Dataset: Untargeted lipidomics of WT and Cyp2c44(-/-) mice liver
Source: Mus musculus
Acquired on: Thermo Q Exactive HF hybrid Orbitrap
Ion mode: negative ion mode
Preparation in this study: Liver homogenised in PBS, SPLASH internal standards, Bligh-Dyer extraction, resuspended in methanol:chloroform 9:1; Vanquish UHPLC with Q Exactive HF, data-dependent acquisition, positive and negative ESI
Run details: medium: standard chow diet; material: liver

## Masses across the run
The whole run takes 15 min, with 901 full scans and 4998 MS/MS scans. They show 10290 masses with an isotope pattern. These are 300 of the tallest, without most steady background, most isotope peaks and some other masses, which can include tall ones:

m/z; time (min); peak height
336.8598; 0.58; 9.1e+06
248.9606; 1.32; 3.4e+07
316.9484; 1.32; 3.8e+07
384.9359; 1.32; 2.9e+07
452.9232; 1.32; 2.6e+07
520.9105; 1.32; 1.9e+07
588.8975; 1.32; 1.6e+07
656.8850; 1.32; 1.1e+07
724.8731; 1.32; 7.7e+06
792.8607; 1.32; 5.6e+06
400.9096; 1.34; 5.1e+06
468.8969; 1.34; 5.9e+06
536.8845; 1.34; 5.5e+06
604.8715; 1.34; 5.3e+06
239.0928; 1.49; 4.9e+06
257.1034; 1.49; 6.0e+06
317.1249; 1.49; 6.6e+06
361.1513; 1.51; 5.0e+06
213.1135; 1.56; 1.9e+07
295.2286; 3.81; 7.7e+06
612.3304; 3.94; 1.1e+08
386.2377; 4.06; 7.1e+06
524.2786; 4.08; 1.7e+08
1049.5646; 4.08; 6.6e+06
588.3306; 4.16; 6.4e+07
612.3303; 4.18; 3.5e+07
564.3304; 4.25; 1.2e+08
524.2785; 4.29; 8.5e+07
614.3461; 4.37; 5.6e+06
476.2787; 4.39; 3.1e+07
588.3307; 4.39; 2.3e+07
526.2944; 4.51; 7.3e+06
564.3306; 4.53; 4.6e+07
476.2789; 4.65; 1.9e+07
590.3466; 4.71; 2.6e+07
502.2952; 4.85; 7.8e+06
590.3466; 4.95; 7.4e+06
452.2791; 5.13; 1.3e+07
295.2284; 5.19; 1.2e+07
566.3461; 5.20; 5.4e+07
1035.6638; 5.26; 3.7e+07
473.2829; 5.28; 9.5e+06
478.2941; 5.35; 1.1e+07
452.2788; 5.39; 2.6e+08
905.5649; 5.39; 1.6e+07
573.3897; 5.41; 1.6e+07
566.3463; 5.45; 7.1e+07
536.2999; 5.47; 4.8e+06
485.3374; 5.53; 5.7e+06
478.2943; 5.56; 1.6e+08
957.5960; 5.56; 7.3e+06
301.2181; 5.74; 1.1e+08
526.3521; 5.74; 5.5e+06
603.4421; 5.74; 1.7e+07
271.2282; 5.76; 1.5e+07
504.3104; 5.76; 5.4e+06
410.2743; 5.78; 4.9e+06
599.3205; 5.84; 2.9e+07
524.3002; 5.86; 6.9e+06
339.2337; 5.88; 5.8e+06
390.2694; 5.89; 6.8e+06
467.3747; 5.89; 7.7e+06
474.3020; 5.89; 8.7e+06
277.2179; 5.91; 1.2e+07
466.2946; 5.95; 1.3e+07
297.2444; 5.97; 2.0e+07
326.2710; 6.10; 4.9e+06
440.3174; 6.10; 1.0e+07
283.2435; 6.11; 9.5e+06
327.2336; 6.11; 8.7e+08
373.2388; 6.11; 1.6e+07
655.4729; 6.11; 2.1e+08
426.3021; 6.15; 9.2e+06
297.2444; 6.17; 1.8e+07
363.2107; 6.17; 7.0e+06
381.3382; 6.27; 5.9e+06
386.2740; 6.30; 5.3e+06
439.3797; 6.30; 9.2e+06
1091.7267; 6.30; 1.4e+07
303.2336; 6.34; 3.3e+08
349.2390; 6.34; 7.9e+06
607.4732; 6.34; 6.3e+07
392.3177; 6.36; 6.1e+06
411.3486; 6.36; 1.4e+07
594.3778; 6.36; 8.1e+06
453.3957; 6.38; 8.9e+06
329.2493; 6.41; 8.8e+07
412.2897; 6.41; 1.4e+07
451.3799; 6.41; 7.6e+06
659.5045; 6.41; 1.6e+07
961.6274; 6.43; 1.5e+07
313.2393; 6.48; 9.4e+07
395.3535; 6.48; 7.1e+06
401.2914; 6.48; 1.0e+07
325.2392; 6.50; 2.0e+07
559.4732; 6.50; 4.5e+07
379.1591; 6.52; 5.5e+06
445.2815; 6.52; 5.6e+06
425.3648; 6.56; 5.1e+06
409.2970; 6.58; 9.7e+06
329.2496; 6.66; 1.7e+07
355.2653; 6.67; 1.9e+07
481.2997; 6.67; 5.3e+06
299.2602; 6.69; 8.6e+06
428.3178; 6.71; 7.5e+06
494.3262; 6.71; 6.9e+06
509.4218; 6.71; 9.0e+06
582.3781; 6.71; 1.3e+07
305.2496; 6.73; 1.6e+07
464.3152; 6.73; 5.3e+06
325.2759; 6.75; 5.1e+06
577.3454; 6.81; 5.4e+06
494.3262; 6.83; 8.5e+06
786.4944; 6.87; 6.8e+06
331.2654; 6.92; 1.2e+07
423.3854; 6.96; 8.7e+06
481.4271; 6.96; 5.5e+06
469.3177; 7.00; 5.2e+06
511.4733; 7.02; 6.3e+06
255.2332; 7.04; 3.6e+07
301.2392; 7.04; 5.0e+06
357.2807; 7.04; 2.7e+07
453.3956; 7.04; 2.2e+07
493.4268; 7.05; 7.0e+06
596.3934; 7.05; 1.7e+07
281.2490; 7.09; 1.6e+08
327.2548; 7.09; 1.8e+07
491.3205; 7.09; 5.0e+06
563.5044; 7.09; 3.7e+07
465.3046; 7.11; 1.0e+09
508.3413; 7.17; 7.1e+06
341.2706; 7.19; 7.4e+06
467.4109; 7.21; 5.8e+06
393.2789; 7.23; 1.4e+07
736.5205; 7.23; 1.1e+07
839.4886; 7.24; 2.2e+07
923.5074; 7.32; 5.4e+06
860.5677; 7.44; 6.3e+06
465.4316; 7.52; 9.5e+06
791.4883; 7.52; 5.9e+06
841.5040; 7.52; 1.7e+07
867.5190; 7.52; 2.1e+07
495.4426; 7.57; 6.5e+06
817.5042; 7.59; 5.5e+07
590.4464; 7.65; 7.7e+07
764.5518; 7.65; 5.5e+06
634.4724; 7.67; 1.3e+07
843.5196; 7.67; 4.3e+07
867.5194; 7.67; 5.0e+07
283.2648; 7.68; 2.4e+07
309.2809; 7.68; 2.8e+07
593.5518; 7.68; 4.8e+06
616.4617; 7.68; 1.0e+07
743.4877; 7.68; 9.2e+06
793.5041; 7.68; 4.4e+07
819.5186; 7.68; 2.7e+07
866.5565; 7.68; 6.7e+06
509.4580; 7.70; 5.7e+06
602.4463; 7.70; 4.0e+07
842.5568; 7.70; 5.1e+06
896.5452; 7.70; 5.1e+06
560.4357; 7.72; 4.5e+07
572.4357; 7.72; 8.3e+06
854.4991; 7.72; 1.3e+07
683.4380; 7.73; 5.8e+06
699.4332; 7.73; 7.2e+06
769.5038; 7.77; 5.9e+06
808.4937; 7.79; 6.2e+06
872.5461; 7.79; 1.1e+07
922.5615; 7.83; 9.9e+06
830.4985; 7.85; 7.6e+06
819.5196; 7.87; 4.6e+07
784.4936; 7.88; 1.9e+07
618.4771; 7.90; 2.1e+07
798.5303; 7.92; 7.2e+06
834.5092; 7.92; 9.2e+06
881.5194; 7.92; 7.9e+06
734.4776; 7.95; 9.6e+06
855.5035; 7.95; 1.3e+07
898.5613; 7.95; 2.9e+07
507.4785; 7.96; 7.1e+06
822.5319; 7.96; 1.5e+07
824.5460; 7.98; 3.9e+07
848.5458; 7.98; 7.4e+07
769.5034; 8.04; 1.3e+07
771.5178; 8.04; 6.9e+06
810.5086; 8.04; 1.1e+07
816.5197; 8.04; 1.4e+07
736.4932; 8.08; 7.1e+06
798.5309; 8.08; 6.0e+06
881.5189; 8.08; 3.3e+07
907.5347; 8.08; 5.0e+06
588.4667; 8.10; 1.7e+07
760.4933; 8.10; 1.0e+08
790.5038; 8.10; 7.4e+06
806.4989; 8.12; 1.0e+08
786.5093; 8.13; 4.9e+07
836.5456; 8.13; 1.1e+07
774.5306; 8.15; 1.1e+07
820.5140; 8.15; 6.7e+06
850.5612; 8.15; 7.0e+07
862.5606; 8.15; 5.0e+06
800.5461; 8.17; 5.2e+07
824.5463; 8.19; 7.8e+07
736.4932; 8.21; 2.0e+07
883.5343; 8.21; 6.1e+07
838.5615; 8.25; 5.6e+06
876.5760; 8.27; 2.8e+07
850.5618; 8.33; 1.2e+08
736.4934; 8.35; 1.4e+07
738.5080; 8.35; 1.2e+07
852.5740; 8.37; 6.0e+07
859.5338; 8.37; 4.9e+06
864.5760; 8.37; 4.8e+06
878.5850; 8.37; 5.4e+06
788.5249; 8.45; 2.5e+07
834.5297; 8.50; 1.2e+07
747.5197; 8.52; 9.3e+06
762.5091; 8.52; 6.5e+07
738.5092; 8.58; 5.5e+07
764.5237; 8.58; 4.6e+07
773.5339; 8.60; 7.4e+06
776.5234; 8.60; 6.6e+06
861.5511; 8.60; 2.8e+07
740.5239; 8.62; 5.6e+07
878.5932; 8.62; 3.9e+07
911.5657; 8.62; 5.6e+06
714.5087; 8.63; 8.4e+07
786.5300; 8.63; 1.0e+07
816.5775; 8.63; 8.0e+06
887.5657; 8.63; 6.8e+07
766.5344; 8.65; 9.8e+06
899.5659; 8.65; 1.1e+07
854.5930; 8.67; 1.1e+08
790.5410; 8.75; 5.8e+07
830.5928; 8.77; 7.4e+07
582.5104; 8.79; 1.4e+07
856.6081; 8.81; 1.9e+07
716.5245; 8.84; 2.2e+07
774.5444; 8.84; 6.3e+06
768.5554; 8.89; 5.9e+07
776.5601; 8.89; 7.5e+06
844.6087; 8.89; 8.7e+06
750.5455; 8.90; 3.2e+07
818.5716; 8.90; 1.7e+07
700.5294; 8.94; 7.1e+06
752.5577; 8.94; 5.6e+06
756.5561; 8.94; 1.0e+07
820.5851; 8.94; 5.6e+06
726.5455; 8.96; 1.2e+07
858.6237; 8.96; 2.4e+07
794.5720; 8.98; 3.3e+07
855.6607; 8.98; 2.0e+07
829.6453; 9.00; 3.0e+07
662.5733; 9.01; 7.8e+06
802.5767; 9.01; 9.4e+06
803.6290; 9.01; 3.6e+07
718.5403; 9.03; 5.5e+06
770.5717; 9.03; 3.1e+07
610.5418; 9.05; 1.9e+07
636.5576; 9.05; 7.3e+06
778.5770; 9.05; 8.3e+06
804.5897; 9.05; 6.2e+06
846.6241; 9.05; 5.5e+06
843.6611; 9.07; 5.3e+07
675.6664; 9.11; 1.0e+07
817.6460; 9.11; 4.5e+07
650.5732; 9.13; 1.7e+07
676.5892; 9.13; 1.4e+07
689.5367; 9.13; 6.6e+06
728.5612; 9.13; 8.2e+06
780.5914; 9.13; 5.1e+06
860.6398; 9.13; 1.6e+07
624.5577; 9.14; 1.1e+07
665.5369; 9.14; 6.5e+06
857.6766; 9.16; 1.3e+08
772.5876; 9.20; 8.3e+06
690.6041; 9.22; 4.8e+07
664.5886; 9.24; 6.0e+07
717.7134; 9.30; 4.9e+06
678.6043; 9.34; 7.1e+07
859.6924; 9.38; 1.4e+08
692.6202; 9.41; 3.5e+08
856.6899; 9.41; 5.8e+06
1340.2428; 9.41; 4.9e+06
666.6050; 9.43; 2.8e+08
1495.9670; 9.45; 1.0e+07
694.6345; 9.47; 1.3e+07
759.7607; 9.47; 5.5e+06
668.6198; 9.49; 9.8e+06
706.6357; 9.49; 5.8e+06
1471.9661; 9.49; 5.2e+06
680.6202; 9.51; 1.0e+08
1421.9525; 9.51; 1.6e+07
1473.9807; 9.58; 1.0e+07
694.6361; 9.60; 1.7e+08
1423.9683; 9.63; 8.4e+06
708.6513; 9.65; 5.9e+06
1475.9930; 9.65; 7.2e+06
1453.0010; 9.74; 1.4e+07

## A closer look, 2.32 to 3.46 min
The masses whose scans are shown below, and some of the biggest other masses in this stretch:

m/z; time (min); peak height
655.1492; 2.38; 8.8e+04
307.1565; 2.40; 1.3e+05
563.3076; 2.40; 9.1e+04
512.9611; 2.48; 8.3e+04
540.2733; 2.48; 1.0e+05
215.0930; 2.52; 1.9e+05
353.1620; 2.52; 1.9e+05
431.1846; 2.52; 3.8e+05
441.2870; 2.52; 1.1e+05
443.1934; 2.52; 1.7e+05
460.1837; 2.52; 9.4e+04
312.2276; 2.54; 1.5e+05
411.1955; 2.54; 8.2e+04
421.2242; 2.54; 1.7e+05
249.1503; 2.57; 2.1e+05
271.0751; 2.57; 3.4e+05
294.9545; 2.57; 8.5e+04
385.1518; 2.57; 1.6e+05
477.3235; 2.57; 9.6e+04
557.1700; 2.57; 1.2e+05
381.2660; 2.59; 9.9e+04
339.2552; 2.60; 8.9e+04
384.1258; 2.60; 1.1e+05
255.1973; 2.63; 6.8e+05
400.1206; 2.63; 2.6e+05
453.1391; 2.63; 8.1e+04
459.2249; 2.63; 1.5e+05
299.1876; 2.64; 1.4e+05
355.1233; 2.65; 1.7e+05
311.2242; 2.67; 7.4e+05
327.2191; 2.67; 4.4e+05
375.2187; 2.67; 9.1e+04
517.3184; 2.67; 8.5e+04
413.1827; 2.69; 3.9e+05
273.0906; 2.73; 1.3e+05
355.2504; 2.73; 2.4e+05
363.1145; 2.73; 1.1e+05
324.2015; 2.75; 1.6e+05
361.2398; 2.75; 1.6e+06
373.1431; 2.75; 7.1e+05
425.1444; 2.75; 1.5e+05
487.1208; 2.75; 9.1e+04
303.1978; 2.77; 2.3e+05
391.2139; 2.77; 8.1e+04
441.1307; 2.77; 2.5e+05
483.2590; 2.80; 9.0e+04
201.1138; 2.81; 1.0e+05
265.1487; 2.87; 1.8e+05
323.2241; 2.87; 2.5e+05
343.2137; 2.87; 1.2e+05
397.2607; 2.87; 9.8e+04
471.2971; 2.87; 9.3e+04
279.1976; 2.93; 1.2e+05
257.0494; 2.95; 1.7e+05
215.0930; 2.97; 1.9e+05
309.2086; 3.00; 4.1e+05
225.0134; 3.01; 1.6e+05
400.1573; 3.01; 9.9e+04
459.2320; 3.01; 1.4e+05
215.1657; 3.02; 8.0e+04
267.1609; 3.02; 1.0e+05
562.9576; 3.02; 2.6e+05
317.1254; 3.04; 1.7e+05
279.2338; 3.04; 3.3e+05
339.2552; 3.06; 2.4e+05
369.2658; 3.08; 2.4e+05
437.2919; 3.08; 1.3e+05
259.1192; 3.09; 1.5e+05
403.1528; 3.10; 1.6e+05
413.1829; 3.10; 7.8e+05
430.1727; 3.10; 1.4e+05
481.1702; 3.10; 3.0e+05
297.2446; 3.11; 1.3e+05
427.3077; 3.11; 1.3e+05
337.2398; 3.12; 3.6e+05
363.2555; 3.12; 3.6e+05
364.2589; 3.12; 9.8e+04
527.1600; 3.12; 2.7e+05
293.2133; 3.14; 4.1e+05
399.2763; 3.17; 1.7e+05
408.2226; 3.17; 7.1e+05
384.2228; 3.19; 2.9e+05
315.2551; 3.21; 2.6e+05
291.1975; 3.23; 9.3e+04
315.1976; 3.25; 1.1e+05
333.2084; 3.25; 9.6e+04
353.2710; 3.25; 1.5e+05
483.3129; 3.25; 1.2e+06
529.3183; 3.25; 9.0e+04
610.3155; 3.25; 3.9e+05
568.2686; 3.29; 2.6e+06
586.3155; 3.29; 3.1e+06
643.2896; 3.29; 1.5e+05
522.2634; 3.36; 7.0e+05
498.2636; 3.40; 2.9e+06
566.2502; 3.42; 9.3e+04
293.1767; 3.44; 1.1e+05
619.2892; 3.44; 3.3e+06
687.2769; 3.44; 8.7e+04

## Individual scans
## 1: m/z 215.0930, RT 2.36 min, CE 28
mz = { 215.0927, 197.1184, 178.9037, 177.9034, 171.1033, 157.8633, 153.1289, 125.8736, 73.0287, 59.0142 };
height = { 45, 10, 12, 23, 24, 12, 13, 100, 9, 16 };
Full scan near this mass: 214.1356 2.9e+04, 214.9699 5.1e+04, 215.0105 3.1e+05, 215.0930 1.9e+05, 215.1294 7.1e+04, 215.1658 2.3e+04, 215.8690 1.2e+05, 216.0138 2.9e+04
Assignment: Tentative composition C10H15O5-. The spectrum may be mixed.

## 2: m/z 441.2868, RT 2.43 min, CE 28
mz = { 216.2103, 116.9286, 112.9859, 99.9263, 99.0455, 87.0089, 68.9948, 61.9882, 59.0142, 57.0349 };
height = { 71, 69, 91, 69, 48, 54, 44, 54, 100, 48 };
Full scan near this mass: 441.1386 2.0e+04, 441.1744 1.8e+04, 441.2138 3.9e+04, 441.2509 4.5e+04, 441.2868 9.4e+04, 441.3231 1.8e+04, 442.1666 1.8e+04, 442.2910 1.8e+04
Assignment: Tentative composition C24H41O7-. This ion alone may not settle the call. The spectrum may be mixed.

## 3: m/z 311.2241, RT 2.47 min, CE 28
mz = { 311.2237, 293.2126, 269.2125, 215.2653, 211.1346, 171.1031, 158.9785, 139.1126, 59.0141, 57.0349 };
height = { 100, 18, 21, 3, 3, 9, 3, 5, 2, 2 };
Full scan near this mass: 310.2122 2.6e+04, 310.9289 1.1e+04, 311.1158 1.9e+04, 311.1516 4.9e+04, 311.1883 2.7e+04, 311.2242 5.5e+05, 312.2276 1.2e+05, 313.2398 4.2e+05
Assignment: Tentative composition C18H31O4-.
Annotated peaks:
  m/z 311.2237 C18H31O4- (precursor)
  m/z 293.2126 C18H29O3- (loss of H2O)
  m/z 269.2125 C16H29O3- (loss of C2H2O)
  m/z 211.1346 C12H19O3-
  m/z 171.1031 C9H15O3-
  m/z 139.1126 C9H15O-
  m/z 59.0141 C2H3O2-
  m/z 57.0349 C3H5O-

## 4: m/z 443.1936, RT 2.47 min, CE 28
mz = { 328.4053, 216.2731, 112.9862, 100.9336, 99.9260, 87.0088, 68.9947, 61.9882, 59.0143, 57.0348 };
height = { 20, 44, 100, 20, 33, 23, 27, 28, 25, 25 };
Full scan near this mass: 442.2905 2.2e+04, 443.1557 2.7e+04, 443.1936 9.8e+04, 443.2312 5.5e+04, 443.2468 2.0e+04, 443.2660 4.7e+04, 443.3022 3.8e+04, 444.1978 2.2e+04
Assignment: Tentative composition C21H31O10-. This ion alone may not settle the call. Some main peaks are unassigned, so the spectrum may be mixed. The spectrum may be mixed.

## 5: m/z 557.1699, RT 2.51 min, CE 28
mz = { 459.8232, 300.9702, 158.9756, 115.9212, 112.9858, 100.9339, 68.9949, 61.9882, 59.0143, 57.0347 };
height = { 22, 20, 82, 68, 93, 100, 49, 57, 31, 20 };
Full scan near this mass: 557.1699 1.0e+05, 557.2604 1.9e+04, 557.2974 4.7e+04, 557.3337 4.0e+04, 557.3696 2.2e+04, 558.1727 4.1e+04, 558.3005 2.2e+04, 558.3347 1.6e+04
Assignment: Small ions: 59.0143 C2H3O2-, 57.0347 C3H5O-. The spectrum may be mixed.

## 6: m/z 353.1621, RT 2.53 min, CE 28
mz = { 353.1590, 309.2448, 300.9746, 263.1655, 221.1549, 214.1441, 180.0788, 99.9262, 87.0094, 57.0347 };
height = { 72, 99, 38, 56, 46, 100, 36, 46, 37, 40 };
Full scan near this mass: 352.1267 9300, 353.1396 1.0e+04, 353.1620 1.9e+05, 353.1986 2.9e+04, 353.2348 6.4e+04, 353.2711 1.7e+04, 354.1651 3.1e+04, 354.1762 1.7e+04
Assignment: Tentative composition C18H25O7-. This ion alone may not settle the call.

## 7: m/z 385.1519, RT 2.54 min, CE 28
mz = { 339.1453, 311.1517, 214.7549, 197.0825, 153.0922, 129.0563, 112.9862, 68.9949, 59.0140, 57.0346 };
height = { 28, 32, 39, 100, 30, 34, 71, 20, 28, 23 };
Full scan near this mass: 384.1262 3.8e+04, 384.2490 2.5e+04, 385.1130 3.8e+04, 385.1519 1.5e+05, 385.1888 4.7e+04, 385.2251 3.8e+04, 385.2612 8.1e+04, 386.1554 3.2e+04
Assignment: Neutral losses: C2H2O3 to 311.1517. Small ions: 129.0563 C6H9O3-, 59.0140 C2H3O2-, 57.0346 C3H5O-. The spectrum may be mixed.

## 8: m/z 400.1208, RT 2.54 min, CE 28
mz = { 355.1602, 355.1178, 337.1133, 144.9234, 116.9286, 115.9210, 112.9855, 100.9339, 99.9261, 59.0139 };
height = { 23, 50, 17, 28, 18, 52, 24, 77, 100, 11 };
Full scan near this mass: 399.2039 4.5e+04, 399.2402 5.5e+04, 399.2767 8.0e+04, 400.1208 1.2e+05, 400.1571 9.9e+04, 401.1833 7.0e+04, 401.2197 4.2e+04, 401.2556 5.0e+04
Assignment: Small ions: 59.0139 C2H3O2-. The spectrum may be mixed.

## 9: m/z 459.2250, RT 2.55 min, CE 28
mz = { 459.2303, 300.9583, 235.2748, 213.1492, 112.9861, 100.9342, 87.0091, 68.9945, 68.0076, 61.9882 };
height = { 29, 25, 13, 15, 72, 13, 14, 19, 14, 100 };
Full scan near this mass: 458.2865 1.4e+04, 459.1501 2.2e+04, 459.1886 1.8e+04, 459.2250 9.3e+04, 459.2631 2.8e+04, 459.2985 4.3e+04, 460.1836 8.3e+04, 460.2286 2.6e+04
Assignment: Tentative composition C22H35O10-. This spectrum alone may not be enough to confirm it. Some main peaks are unassigned, so the spectrum may be mixed. The spectrum may be mixed.

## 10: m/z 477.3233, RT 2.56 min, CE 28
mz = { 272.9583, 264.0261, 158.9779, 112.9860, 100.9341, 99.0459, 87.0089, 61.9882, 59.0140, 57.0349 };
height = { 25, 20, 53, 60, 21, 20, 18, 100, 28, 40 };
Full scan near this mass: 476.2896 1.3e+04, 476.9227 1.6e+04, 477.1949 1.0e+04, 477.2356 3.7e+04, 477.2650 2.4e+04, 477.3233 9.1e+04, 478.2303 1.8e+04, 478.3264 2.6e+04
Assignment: Small ions: 99.0459 C5H7O2-, 87.0089 C3H3O3-, 59.0140 C2H3O2-, 57.0349 C3H5O-. The spectrum may be mixed.

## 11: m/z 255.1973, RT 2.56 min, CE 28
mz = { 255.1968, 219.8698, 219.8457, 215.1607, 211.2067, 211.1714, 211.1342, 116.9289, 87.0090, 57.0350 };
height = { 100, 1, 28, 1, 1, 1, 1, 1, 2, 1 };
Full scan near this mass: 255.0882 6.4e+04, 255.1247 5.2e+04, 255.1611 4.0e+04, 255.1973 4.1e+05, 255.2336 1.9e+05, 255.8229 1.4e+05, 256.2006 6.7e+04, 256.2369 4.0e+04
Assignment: Small ions: 87.0090 C3H3O3-, 57.0350 C3H5O-. The spectrum may be mixed.

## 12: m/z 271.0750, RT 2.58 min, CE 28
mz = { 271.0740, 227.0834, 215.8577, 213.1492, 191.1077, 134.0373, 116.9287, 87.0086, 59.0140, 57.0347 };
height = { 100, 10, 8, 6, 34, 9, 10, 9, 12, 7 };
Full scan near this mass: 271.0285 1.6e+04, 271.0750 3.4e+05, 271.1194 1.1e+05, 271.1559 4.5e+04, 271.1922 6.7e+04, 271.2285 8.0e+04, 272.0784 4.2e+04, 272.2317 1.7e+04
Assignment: Neutral losses: HPO3 to 191.1077. Small ions: 87.0086 C3H3O3-, 59.0140 C2H3O2-, 57.0347 C3H5O-. The spectrum may be mixed.

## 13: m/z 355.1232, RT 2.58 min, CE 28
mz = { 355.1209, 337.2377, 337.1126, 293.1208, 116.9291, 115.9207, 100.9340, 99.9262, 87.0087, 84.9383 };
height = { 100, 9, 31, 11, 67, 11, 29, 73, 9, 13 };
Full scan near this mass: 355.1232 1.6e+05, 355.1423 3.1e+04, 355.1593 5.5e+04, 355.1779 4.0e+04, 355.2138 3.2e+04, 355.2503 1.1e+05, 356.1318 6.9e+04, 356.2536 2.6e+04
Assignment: Neutral losses: H2O to 337.1126. Small ions: 87.0087 C3H3O3-. The spectrum may be mixed.

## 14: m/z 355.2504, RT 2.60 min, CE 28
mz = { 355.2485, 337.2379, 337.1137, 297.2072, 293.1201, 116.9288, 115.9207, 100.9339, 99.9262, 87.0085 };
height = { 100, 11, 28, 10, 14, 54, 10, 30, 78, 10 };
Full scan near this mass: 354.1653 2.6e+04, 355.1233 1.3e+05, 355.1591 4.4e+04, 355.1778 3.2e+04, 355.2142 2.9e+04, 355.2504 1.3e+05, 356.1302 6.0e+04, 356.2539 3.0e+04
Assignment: Small ions: 87.0085 C3H3O3-. The spectrum may be mixed.

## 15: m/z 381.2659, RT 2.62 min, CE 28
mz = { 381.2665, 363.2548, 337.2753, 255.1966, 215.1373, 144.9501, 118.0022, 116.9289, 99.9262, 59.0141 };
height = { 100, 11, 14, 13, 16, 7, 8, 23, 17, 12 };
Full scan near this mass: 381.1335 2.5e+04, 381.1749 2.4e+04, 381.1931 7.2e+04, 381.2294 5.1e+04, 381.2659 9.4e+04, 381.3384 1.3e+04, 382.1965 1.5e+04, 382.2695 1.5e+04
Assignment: Tentative composition C22H37O5-. The spectrum may be mixed.

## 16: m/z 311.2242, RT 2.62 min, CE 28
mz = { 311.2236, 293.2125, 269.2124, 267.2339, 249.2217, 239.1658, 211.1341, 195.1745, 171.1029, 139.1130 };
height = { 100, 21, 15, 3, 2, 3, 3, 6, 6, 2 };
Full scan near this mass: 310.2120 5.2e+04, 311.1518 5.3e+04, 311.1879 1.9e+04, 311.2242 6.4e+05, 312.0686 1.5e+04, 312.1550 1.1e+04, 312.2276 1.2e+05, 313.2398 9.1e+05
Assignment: Tentative composition C18H31O4-.
Annotated peaks:
  m/z 311.2236 C18H31O4- (precursor)
  m/z 293.2125 C18H29O3- (loss of H2O)
  m/z 269.2124 C16H29O3- (loss of C2H2O)
  m/z 267.2339 C17H31O2- (loss of CO2)
  m/z 239.1658 C14H23O3- (loss of C4H8O)
  m/z 211.1341 C12H19O3-
  m/z 171.1029 C9H15O3-
  m/z 139.1130 C9H15O-

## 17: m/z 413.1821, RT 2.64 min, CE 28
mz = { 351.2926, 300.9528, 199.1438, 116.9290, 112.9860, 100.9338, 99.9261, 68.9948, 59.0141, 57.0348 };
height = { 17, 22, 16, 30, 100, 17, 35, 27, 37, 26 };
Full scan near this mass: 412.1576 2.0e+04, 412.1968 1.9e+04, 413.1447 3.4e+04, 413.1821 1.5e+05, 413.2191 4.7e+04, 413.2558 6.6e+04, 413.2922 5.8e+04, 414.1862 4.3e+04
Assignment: Small ions: 59.0141 C2H3O2-, 57.0348 C3H5O-. The spectrum may be mixed.

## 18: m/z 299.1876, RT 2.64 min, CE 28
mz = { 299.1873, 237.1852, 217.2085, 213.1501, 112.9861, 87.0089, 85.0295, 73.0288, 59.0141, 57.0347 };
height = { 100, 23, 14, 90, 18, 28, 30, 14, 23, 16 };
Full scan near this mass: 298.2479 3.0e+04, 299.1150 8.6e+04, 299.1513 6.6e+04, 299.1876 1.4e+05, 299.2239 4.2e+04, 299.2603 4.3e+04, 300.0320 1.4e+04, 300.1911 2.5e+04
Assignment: Tentative composition C16H27O5-. The spectrum may be mixed.
Annotated peaks:
  m/z 299.1873 C16H27O5- (precursor)
  m/z 213.1501 C12H21O3- (loss of C4H6O2)
  m/z 87.0089 C3H3O3-
  m/z 85.0295 C4H5O2-
  m/z 73.0288 C3H5O2-
  m/z 59.0141 C2H3O2-
  m/z 57.0347 C3H5O-

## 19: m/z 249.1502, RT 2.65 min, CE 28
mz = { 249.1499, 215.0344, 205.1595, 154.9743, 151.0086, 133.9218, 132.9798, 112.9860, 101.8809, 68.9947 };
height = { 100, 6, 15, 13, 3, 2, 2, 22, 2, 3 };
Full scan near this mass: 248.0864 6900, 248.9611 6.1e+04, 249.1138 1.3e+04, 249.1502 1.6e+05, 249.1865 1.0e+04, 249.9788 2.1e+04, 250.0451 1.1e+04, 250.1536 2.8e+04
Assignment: Composition C15H21O3-; not identified further.

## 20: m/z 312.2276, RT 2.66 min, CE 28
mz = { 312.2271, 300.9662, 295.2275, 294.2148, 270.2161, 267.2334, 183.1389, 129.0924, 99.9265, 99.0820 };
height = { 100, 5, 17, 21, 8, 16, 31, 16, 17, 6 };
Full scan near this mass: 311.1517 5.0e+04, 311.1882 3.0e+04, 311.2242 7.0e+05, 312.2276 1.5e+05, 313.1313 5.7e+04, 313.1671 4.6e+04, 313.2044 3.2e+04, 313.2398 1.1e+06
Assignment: Neutral losses: C2H2O to 270.2161. Small ions: 129.0924 C7H13O2-, 99.0820 C6H11O-.

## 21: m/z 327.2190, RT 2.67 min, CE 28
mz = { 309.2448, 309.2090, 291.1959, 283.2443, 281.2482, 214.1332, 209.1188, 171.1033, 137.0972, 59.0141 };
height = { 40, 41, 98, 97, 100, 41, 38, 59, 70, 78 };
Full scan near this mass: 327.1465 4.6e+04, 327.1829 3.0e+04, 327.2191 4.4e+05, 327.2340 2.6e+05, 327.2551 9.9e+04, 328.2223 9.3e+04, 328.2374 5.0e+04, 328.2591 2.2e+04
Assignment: Neutral losses: H2O to 309.2090. Small ions: 171.1033 C9H15O3-, 137.0972 C9H13O-, 59.0141 C2H3O2-. The spectrum may be mixed.

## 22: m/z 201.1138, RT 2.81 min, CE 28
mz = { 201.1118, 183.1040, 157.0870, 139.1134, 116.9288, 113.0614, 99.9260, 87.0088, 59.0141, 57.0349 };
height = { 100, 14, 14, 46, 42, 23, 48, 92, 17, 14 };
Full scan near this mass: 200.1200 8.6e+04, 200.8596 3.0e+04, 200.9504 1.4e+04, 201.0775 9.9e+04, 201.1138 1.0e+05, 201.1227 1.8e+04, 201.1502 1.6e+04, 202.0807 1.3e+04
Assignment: Small ions: 157.0870 C8H13O3-, 139.1134 C9H15O-, 113.0614 C6H9O2-, 87.0088 C3H3O3-, 59.0141 C2H3O2-, 57.0349 C3H5O-. The spectrum may be mixed.

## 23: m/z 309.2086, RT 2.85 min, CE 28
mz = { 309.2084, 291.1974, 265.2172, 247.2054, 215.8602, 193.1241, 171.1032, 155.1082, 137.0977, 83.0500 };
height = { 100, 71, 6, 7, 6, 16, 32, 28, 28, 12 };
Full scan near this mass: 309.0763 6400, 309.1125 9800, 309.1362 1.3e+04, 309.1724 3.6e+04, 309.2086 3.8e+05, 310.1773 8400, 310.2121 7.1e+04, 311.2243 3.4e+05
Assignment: Composition C18H29O4-; not identified further.
Annotated peaks:
  m/z 309.2084 C18H29O4- (precursor)
  m/z 291.1974 C18H27O3- (loss of H2O)
  m/z 265.2172 C17H29O2- (loss of CO2)
  m/z 193.1241 C12H17O2-
  m/z 171.1032 C9H15O3-
  m/z 155.1082 C9H15O2-
  m/z 137.0977 C9H13O-
  m/z 83.0500 C5H7O-

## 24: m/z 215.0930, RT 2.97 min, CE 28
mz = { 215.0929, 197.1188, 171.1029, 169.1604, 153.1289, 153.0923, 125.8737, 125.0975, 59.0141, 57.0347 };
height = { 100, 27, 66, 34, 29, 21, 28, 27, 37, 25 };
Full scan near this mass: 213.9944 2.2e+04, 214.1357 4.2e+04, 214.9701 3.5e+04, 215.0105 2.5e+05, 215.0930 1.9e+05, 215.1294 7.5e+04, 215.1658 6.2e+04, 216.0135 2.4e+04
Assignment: Composition C10H15O5-; not identified further.
Annotated peaks:
  m/z 215.0929 C10H15O5- (precursor)
  m/z 171.1029 C9H15O3- (loss of CO2)
  m/z 153.0923 C9H13O2- (loss of CH2O3)
  m/z 125.0975 C8H13O- (loss of C2H2O4)
  m/z 59.0141 C2H3O2-
  m/z 57.0347 C3H5O-

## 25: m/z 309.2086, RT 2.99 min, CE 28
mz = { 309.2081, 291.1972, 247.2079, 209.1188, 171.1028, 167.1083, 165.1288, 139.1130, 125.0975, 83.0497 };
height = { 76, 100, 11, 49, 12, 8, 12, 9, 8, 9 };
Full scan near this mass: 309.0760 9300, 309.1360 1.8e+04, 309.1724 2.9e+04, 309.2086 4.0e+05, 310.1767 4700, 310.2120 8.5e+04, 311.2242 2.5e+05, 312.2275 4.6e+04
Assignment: C18H29O4-; most likely C18H30O4 as [M-H]-. No structure assigned.
Annotated peaks:
  m/z 309.2081 C18H29O4- (precursor)
  m/z 291.1972 C18H27O3- (loss of H2O)
  m/z 247.2079 C17H27O- (loss of CH2O3)
  m/z 209.1188 C12H17O3-
  m/z 171.1028 C9H15O3-
  m/z 167.1083 C10H15O2-
  m/z 165.1288 C11H17O-
  m/z 139.1130 C9H15O-
  m/z 125.0975 C8H13O-
  m/z 83.0497 C5H7O-

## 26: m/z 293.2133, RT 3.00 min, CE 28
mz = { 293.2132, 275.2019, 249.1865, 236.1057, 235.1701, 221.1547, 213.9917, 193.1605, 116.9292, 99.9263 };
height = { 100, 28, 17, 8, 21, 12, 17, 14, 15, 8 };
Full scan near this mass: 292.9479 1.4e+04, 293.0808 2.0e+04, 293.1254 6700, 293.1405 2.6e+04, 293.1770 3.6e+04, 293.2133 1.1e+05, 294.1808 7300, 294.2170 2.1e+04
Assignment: Composition C18H29O3-; not identified further.
Annotated peaks:
  m/z 293.2132 C18H29O3- (precursor)
  m/z 275.2019 C18H27O2- (loss of H2O)
  m/z 249.1865 C16H25O2- (loss of C2H4O)
  m/z 235.1701 C15H23O2- (loss of C3H6O)
  m/z 221.1547 C14H21O2- (loss of C4H8O)
  m/z 193.1605 C13H21O-

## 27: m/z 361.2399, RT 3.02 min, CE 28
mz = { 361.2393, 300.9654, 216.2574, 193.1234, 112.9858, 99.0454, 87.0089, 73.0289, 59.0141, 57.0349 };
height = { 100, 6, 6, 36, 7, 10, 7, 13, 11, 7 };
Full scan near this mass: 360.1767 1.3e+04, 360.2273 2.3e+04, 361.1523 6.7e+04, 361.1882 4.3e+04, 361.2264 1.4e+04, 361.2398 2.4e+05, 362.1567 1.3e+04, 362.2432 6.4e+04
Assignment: Composition C22H33O4-; not identified further.
Annotated peaks:
  m/z 361.2393 C22H33O4- (precursor)
  m/z 193.1234 C12H17O2-
  m/z 99.0454 C5H7O2-
  m/z 87.0089 C3H3O3-
  m/z 73.0289 C3H5O2-
  m/z 59.0141 C2H3O2-
  m/z 57.0349 C3H5O-

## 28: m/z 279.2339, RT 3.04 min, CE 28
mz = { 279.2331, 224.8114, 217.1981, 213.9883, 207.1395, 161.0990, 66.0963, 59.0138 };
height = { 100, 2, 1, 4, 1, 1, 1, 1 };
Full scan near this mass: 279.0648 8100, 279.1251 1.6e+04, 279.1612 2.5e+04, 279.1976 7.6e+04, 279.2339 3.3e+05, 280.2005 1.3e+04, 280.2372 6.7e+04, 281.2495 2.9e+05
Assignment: Tentative composition C18H31O2-. A better scan would help confirm this.

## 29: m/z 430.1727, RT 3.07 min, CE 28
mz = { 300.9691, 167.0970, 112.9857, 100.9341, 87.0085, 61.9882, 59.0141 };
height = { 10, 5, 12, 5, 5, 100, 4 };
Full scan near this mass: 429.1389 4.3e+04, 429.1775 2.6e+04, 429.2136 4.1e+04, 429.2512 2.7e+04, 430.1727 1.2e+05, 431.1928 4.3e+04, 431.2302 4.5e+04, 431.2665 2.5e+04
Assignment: Tentative composition C19H28NO10-.
Annotated peaks:
  m/z 87.0085 C3H3O3-
  m/z 59.0141 C2H3O2-

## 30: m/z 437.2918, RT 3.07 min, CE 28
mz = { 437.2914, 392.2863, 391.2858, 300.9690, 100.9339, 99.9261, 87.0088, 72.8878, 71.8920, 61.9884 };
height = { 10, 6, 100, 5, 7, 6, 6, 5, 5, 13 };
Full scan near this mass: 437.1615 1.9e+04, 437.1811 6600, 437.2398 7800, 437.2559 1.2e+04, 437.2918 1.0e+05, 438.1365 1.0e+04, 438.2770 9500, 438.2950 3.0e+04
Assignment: Tentative composition C25H41O6-.
Annotated peaks:
  m/z 437.2914 C25H41O6- (precursor)
  m/z 391.2858 C24H39O4- (loss of CH2O2)
  m/z 87.0088 C3H3O3-

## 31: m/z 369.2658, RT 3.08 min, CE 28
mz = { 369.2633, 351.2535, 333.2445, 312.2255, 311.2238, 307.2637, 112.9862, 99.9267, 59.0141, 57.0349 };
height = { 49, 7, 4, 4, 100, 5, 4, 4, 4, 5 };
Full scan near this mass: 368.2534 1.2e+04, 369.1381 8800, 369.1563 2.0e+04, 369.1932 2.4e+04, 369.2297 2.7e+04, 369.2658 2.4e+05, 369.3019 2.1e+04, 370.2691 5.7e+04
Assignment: Composition C21H37O5-; not identified further. A better scan would help confirm this.
Annotated peaks:
  m/z 369.2633 C21H37O5- (precursor)
  m/z 351.2535 C21H35O4- (loss of H2O)
  m/z 311.2238 C18H31O4- (loss of C3H6O)
  m/z 307.2637 C20H35O2- (loss of CH2O3)
  m/z 57.0349 C3H5O-

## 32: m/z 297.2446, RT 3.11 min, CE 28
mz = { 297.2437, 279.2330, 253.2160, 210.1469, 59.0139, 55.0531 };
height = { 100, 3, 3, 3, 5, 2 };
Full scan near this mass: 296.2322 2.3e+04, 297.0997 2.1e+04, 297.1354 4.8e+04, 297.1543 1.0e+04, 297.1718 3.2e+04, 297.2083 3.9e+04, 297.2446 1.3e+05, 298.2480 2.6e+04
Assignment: Composition C18H33O3-; not identified further.
Annotated peaks:
  m/z 297.2437 C18H33O3- (precursor)
  m/z 279.2330 C18H31O2- (loss of H2O)
  m/z 59.0139 C2H3O2-

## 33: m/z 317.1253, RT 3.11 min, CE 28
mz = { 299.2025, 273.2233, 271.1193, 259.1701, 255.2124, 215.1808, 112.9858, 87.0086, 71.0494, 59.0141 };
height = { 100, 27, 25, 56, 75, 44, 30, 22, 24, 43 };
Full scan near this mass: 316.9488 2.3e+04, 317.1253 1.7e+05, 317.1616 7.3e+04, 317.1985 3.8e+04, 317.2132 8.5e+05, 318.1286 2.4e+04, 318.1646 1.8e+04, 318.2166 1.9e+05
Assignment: Tentative composition C14H21O8-. This spectrum alone may not be enough to confirm it. The spectrum may be mixed.

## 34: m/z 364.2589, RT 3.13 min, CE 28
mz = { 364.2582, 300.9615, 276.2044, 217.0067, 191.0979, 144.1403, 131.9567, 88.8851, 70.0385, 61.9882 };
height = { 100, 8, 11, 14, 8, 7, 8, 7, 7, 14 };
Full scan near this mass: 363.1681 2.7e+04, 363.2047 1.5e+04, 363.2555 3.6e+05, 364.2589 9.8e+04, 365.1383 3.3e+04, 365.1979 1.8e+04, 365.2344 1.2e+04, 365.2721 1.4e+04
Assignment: Tentative composition C22H35O4-. What was isolated is the M+1 isotope of that ion.

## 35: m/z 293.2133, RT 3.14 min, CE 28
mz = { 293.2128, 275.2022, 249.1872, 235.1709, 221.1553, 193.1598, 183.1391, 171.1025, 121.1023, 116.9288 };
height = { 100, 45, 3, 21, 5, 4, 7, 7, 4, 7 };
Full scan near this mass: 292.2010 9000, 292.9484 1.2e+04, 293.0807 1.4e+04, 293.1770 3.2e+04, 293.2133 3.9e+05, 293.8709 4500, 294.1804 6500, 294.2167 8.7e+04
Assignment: Composition C18H29O3-; not identified further.
Annotated peaks:
  m/z 293.2128 C18H29O3- (precursor)
  m/z 275.2022 C18H27O2- (loss of H2O)
  m/z 249.1872 C16H25O2- (loss of C2H4O)
  m/z 235.1709 C15H23O2- (loss of C3H6O)
  m/z 221.1553 C14H21O2- (loss of C4H8O)
  m/z 193.1598 C13H21O-
  m/z 183.1391 C11H19O2-
  m/z 171.1025 C9H15O3-
  m/z 121.1023 C9H13-

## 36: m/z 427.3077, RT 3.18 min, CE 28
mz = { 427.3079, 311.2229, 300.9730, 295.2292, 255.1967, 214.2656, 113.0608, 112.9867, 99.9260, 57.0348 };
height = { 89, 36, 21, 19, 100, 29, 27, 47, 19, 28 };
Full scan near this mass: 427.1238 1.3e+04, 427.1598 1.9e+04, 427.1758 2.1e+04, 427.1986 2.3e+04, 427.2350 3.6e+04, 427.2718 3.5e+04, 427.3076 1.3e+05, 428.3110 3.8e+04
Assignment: C24H43O6-; most likely C24H44O6 as [M-H]-. No structure assigned. The spectrum may be mixed.
Chance of each structure for C24H44O6 [M-H]-:
  CCCCCC1OC(=O)C(C)C(O)C(C)C(O)C(C)CC(C)C(=O)C(C)C(O)C1C 0.09
  CCC1OC(=O)C(C)C(O)C(C)C(O)C(C)CC(C)CC(C)C(=O)C(C)C(O)C1C 0.06
  other 0.85
Annotated peaks:
  m/z 427.3079 C24H43O6- (precursor)
  m/z 311.2229 C18H31O4-
  m/z 295.2292 C18H31O3-
  m/z 255.1967 C15H27O3-
  m/z 113.0608 C6H9O2-
  m/z 57.0348 C3H5O-

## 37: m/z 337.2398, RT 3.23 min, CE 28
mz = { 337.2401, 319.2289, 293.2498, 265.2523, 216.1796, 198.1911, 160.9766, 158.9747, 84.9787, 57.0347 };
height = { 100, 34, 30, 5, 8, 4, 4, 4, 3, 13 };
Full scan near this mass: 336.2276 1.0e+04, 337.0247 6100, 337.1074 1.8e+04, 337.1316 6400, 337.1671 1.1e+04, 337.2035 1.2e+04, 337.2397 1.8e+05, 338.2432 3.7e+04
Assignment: C20H33O4-; most likely C20H34O4 as [M-H]-. No structure assigned.
Annotated peaks:
  m/z 337.2401 C20H33O4- (precursor)
  m/z 319.2289 C20H31O3- (loss of H2O)
  m/z 293.2498 C19H33O2- (loss of CO2)
  m/z 57.0347 C3H5O-

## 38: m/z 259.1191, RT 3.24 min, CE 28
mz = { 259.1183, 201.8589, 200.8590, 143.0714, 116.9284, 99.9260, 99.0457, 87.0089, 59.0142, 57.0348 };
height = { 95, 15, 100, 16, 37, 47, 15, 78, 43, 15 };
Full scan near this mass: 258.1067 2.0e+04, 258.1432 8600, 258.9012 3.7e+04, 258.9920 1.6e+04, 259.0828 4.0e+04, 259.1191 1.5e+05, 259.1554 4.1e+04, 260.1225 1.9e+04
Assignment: Tentative composition C12H19O6-. This spectrum alone may not be enough to confirm it. The spectrum may be mixed.

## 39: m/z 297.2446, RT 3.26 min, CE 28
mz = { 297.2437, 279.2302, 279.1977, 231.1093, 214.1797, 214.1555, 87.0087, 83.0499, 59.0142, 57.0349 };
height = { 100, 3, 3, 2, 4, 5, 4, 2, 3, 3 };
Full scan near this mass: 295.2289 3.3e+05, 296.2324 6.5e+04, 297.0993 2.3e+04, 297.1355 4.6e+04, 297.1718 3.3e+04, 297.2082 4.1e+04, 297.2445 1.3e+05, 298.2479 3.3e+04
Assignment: Tentative composition C18H33O3-. The spectrum may be mixed.

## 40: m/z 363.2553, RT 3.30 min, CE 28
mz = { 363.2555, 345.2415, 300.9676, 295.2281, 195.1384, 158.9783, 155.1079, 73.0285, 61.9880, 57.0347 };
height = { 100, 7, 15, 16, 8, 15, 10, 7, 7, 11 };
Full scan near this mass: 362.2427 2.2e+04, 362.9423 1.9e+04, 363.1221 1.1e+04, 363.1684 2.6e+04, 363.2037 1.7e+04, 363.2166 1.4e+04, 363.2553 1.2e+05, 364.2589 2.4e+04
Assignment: Tentative composition C22H35O4-. The spectrum may be mixed.

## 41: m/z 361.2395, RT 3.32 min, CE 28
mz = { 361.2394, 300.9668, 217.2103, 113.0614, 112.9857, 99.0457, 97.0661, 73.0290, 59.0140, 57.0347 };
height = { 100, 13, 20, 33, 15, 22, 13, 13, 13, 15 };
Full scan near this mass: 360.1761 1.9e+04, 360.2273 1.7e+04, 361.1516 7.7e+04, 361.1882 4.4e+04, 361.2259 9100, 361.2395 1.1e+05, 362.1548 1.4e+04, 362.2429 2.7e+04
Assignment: Composition C22H33O4-; not identified further.
Annotated peaks:
  m/z 361.2394 C22H33O4- (precursor)
  m/z 113.0614 C6H9O2-
  m/z 99.0457 C5H7O2-
  m/z 97.0661 C6H9O-
  m/z 73.0290 C3H5O2-
  m/z 59.0140 C2H3O2-
  m/z 57.0347 C3H5O-

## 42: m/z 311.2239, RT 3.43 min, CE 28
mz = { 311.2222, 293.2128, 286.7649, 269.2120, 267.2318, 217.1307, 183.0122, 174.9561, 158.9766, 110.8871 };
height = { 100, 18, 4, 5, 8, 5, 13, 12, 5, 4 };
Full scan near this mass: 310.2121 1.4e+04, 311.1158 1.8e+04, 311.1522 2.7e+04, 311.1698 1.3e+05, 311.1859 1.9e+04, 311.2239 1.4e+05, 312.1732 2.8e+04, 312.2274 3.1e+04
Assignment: Composition C18H31O4-; not identified further. A better scan would help confirm this. The spectrum may be mixed.

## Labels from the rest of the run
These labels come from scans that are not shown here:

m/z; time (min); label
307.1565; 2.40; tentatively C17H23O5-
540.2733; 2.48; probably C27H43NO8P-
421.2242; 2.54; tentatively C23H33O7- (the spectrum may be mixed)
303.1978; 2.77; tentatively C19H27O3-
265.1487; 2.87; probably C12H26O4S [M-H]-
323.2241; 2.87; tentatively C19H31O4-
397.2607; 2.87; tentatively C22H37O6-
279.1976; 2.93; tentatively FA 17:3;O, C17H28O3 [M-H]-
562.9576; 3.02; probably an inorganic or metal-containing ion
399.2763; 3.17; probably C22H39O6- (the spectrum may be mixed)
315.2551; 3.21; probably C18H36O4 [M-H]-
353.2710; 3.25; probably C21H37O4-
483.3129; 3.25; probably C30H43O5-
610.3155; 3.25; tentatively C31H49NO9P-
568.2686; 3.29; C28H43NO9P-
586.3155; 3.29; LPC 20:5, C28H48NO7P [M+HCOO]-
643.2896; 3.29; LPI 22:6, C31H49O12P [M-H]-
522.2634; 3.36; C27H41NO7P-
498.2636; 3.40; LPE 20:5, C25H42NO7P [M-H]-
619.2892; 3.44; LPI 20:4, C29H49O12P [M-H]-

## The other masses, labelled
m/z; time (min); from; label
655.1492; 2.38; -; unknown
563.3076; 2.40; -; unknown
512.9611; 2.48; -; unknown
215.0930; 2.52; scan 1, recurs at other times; tentatively C10H15O5- (the spectrum may be mixed) (perhaps background, or a peak's tail)
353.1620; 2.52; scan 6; tentatively C18H25O7-
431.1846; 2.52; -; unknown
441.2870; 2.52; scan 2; tentatively C24H41O7- (the spectrum may be mixed)
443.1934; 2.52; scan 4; tentatively C21H31O10- (the spectrum may be mixed)
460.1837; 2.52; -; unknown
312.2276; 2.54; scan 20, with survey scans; probably an isotope peak of 311.2242
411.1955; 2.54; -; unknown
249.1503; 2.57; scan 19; probably C15H21O3-
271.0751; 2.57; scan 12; unknown
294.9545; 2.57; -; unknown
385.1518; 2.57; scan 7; unknown
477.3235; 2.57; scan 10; unknown
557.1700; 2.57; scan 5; unknown
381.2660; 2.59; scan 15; tentatively C22H37O5- (the spectrum may be mixed)
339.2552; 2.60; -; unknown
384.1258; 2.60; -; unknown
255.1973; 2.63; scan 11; unknown
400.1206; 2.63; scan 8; unknown
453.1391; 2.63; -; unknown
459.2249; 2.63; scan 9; tentatively C22H35O10- (the spectrum may be mixed)
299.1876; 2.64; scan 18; tentatively C16H27O5- (the spectrum may be mixed)
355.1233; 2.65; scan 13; unknown
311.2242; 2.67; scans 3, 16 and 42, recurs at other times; tentatively C18H31O4- (perhaps background, or a peak's tail)
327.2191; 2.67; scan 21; unknown
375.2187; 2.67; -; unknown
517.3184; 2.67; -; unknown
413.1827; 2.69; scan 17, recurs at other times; unknown (perhaps background, or a peak's tail)
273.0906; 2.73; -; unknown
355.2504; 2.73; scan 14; unknown
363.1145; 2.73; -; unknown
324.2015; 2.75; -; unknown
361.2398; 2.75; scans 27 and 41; C22H33O4-
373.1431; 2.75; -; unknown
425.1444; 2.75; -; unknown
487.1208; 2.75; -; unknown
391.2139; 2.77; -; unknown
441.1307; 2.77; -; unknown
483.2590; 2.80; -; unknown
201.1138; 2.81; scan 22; unknown
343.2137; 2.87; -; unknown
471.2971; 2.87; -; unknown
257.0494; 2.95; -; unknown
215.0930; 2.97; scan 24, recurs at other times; C10H15O5- (perhaps background, or a peak's tail)
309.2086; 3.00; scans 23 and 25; probably C18H30O4 [M-H]-
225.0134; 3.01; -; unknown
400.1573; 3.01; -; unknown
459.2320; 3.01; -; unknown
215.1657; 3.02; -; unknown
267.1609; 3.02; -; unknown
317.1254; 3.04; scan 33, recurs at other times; tentatively C14H21O8- (the spectrum may be mixed) (perhaps background, or a peak's tail)
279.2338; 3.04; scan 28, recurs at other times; tentatively C18H31O2- (perhaps background, or a peak's tail)
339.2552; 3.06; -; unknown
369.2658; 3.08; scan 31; probably C21H37O5-
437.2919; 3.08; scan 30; tentatively C25H41O6-
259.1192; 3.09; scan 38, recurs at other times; tentatively C12H19O6- (the spectrum may be mixed) (perhaps background, or a peak's tail)
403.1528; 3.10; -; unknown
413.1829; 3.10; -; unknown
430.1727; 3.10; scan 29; tentatively C19H28NO10-
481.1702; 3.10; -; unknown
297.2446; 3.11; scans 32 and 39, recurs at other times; C18H33O3- (perhaps background, or a peak's tail)
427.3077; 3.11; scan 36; probably C24H44O6 [M-H]- (the spectrum may be mixed)
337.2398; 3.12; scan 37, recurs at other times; probably C20H34O4 [M-H]- (perhaps background, or a peak's tail)
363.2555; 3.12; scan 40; tentatively C22H35O4- (the spectrum may be mixed)
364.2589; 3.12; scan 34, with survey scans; probably an isotope peak of 363.2555
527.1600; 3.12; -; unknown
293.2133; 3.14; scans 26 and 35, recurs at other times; C18H29O3- (perhaps background, or a peak's tail)
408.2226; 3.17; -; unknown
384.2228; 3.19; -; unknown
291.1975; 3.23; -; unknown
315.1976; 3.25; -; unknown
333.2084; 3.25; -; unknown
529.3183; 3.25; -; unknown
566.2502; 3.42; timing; probably [M-H+HCOONa]- of the molecule that gives 498.2636 (LPE 20:5)
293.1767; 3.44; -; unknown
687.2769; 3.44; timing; probably [M-H+HCOONa]- of the molecule that gives 619.2892 (LPI 20:4)

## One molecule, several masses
- At 3.40 min, 2 masses probably come from one molecule, LPE 20:5 (C25H42NO7P): 498.2636 [M-H]- and 566.2502 [M-H+HCOONa]-.
- At 3.44 min, 2 masses probably come from one molecule, LPI 20:4 (C29H49O12P): 619.2892 [M-H]- and 687.2769 [M-H+HCOONa]-.